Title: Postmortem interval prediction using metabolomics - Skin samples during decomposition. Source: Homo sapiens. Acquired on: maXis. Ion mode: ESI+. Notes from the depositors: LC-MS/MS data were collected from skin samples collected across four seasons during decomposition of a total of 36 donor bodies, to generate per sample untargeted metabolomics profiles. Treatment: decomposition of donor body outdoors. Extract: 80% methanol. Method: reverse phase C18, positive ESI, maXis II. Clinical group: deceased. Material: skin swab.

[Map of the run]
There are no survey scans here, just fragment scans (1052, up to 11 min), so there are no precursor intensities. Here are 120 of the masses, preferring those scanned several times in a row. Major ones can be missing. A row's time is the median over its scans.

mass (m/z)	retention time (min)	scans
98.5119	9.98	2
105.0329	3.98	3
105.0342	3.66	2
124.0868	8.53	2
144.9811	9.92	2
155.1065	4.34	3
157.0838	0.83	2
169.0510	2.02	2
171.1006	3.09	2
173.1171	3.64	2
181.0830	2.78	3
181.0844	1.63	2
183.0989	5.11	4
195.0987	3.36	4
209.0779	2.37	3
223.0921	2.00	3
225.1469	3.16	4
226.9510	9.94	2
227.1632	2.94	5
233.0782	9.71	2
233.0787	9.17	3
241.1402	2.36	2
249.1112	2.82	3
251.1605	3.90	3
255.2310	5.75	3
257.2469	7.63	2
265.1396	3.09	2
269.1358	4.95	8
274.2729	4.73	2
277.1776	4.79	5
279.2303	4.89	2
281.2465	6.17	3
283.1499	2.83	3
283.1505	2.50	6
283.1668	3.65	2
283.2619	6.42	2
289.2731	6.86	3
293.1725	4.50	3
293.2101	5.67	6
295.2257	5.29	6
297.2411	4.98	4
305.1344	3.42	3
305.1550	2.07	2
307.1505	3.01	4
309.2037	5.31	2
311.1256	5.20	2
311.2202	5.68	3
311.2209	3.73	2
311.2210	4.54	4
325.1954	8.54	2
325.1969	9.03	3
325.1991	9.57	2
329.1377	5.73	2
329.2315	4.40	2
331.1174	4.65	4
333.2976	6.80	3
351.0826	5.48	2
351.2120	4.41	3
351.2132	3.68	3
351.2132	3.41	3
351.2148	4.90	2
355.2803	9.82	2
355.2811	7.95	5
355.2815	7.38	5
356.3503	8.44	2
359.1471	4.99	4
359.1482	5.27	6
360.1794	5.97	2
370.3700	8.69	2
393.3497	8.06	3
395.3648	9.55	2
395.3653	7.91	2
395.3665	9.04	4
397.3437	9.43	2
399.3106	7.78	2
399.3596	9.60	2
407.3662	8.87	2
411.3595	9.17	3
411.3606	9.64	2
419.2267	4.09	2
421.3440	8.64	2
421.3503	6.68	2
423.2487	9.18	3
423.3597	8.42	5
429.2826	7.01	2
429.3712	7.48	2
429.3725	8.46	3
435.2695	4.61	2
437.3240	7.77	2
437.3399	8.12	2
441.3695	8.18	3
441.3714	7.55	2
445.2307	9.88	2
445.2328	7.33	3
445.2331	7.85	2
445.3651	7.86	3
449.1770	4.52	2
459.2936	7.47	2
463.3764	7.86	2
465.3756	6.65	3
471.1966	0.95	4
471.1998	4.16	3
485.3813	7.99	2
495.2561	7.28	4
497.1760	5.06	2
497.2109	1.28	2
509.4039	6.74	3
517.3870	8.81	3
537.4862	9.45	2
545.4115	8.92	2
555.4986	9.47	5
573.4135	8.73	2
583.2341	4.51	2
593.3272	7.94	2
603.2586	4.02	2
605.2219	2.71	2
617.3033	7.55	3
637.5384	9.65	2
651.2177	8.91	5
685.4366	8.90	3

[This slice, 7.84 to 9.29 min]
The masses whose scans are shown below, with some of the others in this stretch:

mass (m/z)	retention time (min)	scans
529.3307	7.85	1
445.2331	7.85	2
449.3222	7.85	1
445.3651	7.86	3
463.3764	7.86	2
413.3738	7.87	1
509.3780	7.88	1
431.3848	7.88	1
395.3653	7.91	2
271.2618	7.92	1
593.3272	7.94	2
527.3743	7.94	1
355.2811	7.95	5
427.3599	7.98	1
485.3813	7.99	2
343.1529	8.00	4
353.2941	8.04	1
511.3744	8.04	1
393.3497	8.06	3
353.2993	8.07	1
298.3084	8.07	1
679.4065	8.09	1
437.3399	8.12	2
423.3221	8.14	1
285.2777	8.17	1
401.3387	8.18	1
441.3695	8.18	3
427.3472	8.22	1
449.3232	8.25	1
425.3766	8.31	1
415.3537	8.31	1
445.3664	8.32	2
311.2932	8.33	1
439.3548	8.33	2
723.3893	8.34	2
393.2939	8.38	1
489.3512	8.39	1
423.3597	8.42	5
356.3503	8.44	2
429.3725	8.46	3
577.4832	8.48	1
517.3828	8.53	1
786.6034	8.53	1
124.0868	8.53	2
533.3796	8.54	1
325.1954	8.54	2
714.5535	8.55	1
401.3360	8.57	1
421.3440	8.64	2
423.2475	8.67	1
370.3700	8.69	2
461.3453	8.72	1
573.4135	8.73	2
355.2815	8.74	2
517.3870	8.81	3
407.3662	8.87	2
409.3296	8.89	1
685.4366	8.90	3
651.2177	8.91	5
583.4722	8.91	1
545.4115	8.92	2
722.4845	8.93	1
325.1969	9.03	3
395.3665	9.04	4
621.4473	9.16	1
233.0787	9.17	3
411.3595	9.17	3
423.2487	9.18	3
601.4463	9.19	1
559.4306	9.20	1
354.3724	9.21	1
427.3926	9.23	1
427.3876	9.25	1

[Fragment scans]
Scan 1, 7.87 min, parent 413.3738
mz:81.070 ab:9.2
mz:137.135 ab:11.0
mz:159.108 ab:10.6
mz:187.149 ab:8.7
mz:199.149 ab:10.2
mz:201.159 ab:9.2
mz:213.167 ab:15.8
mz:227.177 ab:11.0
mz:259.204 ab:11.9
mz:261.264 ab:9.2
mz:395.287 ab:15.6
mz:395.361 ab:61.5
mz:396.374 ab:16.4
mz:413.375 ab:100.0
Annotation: Composition C29H49O+; not identified further. This scan alone may not settle the call.

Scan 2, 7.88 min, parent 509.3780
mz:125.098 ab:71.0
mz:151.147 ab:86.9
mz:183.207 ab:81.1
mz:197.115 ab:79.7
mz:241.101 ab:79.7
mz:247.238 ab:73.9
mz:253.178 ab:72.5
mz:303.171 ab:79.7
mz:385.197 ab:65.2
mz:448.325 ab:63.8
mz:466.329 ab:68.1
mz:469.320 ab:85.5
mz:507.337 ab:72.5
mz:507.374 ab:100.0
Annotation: Ion formula probably C30H53O6+. This scan alone may not settle the call.

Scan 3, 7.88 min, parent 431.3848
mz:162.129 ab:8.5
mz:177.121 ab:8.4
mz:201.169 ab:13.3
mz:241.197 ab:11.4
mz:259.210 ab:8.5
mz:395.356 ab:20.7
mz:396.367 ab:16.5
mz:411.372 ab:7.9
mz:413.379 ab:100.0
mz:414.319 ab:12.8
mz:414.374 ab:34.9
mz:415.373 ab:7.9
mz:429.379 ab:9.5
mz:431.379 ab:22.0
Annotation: Ion formula probably C29H51O2+.

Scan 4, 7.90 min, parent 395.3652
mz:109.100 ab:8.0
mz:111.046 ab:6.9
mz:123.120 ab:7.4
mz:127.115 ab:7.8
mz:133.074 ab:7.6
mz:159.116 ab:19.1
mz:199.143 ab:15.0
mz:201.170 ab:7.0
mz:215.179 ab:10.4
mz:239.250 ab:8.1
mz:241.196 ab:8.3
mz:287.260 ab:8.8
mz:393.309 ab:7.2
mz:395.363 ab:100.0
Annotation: Ion formula probably C29H47+. This scan alone may not settle the call.

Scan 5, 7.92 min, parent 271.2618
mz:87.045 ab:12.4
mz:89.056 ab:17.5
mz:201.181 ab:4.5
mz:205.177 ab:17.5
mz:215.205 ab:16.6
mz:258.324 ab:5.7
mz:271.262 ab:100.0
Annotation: Composition C17H35O2+; not identified further. This scan alone may not settle the call.

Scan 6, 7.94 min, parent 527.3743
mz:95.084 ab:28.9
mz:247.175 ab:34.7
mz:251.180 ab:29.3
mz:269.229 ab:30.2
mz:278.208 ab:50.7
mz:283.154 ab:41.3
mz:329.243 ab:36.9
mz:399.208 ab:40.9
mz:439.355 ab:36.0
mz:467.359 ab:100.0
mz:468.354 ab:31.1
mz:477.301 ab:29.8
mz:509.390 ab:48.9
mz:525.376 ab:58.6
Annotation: Ion formula probably C33H51O5+. This scan alone may not settle the call. Some main peaks are unassigned, so the spectrum may be mixed.

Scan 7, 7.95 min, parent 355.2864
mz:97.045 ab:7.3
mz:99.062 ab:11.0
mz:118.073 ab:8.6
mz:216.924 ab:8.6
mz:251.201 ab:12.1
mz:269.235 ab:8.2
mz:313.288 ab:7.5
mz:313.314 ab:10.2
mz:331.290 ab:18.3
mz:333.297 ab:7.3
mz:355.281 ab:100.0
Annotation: Ion formula probably C21H39O4+. This scan alone may not settle the call.

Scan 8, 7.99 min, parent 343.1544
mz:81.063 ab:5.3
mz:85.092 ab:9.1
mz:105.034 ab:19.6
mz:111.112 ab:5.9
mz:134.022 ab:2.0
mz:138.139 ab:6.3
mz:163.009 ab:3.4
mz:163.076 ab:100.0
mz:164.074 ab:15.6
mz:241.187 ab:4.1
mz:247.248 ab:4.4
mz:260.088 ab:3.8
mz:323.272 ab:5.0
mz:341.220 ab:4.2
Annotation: Tentatively Di(propylene glycol) dibenzoate, CC(COCC(C)OC(=O)c1ccccc1)OC(=O)c1ccccc1 (C20H22O5, [M+H]+). This scan alone may not settle the call.
Possible structures for C20H22O5 [M+H]+ (probability): Di(propylene glycol) dibenzoate, CC(COCC(C)OC(=O)c1ccccc1)OC(=O)c1ccccc1, p=0.59; 2-(2-benzoyloxypropoxy)propyl benzoate, CC(COC(=O)c1ccccc1)OCC(C)OC(=O)c1ccccc1, p=0.07; 3-(3-benzoyloxypropoxy)propyl benzoate, O=C(OCCCOCCCOC(=O)c1ccccc1)c1ccccc1, p=0.06; not listed, p=0.28
Annotated peaks: 105.034 C7H5O+; 163.076 C10H11O2+ (C10H12O3 lost)

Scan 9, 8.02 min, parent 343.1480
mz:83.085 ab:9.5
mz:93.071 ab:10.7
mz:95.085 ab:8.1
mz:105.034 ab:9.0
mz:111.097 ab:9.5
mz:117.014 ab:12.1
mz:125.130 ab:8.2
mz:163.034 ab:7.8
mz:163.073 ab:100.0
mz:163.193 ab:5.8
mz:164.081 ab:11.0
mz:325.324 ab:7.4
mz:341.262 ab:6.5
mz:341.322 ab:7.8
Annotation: Small ions: 93.071 C7H9+, 83.085 C6H11+.

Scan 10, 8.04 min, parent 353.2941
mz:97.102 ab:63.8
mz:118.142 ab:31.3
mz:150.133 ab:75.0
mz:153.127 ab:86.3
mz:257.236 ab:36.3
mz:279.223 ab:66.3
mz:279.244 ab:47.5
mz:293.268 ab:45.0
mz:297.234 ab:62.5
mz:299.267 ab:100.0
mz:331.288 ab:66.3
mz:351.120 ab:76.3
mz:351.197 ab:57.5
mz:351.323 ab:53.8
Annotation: Losses from the precursor: C4H8 to 297.234. Small ions: 97.102 C7H13+.

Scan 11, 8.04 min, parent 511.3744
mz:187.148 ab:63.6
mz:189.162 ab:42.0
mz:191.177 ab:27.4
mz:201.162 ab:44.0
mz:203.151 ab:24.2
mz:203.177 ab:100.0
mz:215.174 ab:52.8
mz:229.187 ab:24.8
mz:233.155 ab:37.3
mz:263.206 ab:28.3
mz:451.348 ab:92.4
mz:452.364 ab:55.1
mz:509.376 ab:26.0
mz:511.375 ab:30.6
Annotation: Ion formula probably C33H51O4+. This scan alone may not settle the call. Some main peaks are unassigned, so the spectrum may be mixed.

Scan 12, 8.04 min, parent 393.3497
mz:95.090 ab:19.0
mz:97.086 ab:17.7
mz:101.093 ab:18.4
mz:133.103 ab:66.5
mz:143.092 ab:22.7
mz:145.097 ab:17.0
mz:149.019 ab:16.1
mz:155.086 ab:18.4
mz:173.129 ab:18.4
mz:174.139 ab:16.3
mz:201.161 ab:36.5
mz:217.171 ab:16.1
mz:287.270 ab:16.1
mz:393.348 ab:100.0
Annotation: Ion formula probably C29H45+. This scan alone may not settle the call. Some main peaks are unassigned, so the spectrum may be mixed.

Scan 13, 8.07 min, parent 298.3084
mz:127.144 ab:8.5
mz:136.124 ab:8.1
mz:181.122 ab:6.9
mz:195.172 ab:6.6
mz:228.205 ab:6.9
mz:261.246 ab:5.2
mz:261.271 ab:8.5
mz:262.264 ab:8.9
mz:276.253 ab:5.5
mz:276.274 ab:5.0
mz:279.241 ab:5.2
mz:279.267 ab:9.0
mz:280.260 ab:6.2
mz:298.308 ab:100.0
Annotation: Ion formula probably C19H40NO+. This scan alone may not settle the call.

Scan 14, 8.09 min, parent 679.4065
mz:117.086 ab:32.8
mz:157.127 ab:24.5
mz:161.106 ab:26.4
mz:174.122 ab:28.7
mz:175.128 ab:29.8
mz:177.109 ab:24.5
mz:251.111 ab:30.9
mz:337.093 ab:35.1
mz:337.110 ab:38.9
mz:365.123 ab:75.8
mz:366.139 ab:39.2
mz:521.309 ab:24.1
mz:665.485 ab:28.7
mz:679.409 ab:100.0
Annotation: Small ions: 174.122 C7H16N3O2+.

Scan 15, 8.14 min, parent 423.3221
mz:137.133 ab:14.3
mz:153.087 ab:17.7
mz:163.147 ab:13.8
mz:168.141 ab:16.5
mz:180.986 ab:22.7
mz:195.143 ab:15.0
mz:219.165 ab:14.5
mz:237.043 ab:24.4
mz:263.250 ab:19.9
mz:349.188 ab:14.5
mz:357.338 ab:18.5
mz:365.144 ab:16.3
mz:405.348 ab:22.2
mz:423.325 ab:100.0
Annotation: Ion formula probably C27H44NaO2+. Another ion of the same compound would help confirm this. Some main peaks are unassigned, so the spectrum may be mixed.

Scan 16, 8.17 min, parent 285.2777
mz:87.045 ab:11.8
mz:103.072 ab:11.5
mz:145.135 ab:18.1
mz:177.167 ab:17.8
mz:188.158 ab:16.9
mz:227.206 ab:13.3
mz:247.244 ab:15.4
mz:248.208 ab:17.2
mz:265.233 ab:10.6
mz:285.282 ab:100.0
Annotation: Ion formula probably C18H37O2+. This scan alone may not settle the call.

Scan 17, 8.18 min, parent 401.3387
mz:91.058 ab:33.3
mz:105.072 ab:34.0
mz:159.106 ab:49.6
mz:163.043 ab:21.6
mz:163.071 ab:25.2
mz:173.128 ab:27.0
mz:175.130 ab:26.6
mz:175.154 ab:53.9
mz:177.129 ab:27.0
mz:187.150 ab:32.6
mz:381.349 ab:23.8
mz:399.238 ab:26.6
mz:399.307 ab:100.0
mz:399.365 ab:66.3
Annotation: Ion formula probably C27H45O2+. This scan alone may not settle the call. Some main peaks are unassigned, so the spectrum may be mixed.

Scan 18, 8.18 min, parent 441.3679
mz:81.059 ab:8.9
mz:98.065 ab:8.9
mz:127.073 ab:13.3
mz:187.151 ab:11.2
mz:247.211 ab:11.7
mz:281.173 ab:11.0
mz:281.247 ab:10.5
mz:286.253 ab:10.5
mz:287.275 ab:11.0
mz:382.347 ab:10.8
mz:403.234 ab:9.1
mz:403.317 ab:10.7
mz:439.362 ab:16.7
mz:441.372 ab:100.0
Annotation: Ion formula probably C30H49O2+. This scan alone may not settle the call.

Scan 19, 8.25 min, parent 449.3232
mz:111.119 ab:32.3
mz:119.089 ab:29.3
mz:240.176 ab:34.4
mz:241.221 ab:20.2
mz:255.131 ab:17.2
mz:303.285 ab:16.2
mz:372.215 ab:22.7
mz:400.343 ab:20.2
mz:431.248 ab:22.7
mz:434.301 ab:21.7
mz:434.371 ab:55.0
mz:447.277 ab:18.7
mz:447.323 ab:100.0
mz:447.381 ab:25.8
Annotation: Composition C25H46NaO5+; not identified further. Another ion of the same compound would help confirm this. Some main peaks are unassigned, so the spectrum may be mixed.

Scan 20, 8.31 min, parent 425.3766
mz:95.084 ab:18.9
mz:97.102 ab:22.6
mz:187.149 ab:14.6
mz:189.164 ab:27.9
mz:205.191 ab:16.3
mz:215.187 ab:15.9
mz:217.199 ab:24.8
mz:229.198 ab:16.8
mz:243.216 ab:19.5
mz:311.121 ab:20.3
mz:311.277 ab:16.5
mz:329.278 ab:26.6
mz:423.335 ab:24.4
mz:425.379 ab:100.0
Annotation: Ion formula probably C30H49O+. Some main peaks are unassigned, so the spectrum may be mixed.

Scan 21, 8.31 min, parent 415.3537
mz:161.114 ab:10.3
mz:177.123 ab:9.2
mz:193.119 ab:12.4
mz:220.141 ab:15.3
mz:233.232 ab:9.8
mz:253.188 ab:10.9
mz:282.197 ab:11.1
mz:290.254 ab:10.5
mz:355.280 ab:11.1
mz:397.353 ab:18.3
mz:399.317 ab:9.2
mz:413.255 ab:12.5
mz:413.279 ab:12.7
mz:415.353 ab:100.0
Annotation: Ion formula probably C28H47O2+. This scan alone may not settle the call. Some main peaks are unassigned, so the spectrum may be mixed.

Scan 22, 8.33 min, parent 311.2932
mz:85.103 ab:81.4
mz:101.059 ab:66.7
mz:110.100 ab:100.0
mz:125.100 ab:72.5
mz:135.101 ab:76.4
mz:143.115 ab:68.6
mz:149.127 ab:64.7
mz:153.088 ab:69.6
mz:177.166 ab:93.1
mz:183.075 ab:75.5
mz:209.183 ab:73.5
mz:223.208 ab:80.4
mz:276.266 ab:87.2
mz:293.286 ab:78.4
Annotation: Ion formula probably C20H39O2+. Some main peaks are unassigned, so the spectrum may be mixed.

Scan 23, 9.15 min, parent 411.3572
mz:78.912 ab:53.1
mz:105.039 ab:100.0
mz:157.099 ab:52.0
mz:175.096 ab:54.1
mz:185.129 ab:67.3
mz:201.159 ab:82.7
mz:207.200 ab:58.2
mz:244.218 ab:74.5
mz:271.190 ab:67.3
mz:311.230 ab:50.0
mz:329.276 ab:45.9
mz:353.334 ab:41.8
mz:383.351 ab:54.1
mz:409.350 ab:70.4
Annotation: Ion formula probably C29H47O+. This scan alone may not settle the call.

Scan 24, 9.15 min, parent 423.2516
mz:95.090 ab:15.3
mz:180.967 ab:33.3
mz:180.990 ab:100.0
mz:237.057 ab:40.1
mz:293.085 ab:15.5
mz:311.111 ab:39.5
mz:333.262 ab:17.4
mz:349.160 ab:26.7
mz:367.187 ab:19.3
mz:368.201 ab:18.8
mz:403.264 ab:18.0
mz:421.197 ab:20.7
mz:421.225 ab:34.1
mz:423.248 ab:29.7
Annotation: Ion formula probably C20H40O7P+. This scan alone may not settle the call.

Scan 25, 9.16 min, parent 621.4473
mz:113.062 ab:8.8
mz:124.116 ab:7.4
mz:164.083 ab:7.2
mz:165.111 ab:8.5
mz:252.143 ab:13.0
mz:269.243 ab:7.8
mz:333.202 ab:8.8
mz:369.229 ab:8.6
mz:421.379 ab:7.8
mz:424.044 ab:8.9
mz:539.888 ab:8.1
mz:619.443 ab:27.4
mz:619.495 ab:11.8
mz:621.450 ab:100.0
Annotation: Ion formula probably C38H62NaO5+. Another ion of the same compound would help confirm this.

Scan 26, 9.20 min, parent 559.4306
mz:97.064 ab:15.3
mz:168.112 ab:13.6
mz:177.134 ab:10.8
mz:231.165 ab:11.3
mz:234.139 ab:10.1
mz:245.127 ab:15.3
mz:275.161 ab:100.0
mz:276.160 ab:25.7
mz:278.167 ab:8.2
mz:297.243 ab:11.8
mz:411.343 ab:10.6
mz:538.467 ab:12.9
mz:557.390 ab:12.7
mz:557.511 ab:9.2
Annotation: Ion formula probably C35H59O5+. This scan alone may not settle the call.
Annotated peaks: 97.064 C6H9O+; 275.161 C17H23O3+; 297.243 C18H33O3+; 411.343 C25H47O4+ (C10H12O lost)

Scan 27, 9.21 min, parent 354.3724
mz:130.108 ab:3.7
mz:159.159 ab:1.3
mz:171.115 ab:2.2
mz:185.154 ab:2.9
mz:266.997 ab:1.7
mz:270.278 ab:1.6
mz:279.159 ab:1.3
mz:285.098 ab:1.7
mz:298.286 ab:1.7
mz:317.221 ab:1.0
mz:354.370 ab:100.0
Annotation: Ion formula probably C23H48NO+. This scan alone may not settle the call.

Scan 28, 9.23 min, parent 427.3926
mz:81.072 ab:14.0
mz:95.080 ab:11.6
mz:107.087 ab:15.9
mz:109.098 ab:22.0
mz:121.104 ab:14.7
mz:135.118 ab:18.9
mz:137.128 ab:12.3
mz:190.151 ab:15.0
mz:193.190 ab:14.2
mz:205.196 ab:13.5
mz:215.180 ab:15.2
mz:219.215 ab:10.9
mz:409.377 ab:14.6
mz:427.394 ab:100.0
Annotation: Ion formula probably C30H51O+.

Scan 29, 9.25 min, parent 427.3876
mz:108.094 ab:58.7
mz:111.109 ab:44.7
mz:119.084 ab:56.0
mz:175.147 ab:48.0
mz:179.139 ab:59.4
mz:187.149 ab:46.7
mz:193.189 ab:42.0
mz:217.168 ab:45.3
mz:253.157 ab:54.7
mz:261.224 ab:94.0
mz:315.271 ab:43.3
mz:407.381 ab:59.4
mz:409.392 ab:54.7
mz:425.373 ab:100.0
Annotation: Ion formula probably C30H51O+. This scan alone may not settle the call. Some main peaks are unassigned, so the spectrum may be mixed.

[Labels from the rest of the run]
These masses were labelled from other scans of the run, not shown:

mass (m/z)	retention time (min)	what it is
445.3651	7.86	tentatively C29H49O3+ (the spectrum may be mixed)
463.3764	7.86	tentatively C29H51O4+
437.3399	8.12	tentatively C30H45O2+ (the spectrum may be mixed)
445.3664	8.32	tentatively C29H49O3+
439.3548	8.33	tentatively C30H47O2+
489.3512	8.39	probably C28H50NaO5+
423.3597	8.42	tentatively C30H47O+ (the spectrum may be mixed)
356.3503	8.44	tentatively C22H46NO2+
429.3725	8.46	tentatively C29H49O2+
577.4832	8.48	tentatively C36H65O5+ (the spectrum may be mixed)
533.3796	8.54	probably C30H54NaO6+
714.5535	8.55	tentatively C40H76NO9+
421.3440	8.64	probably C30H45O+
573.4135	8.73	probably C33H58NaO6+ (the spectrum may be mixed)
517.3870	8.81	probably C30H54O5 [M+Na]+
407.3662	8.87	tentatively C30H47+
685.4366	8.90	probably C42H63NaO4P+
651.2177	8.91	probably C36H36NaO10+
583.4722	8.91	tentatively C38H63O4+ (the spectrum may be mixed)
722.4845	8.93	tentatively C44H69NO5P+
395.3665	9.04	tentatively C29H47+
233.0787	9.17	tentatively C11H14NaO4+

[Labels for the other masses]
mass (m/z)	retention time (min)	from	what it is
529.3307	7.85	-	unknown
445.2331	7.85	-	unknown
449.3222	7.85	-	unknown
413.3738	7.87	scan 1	probably C29H49O+
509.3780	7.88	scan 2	tentatively C30H53O6+
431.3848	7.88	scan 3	tentatively C29H51O2+
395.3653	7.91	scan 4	tentatively C29H47+
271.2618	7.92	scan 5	probably C17H35O2+
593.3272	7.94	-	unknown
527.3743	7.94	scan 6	tentatively C33H51O5+ (the spectrum may be mixed)
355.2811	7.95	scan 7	tentatively C21H39O4+
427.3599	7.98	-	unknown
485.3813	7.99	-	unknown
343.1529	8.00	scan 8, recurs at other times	tentatively Di(propylene glycol) dibenzoate, C20H22O5 [M+H]+, usually a lab contaminant (perhaps background, or a peak's tail)
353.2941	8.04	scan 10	unknown
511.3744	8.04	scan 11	tentatively C33H51O4+ (the spectrum may be mixed)
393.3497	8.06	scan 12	tentatively C29H45+ (the spectrum may be mixed)
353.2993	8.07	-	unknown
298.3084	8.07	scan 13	tentatively C19H40NO+
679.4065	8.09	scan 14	unknown
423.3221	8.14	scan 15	tentatively C27H44NaO2+ (the spectrum may be mixed)
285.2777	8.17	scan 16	tentatively C18H37O2+
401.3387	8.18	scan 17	tentatively C27H45O2+ (the spectrum may be mixed)
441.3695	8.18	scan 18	tentatively C30H49O2+
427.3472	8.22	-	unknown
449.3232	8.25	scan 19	probably C25H46NaO5+ (the spectrum may be mixed)
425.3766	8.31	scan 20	tentatively C30H49O+ (the spectrum may be mixed)
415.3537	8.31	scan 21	tentatively C28H47O2+ (the spectrum may be mixed)
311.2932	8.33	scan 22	tentatively C20H39O2+ (the spectrum may be mixed)
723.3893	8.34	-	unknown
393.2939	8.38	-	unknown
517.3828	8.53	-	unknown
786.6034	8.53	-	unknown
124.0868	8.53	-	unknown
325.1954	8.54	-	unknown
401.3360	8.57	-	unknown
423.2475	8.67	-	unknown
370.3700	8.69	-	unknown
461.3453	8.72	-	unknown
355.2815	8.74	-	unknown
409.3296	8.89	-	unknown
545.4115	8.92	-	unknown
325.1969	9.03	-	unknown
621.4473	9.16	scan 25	tentatively C38H62NaO5+
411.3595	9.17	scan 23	tentatively C29H47O+
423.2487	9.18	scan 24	tentatively C20H40O7P+
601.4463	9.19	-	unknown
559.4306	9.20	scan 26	tentatively C35H59O5+
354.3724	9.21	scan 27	tentatively C23H48NO+
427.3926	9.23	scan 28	tentatively C30H51O+
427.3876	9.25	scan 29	tentatively C30H51O+ (the spectrum may be mixed)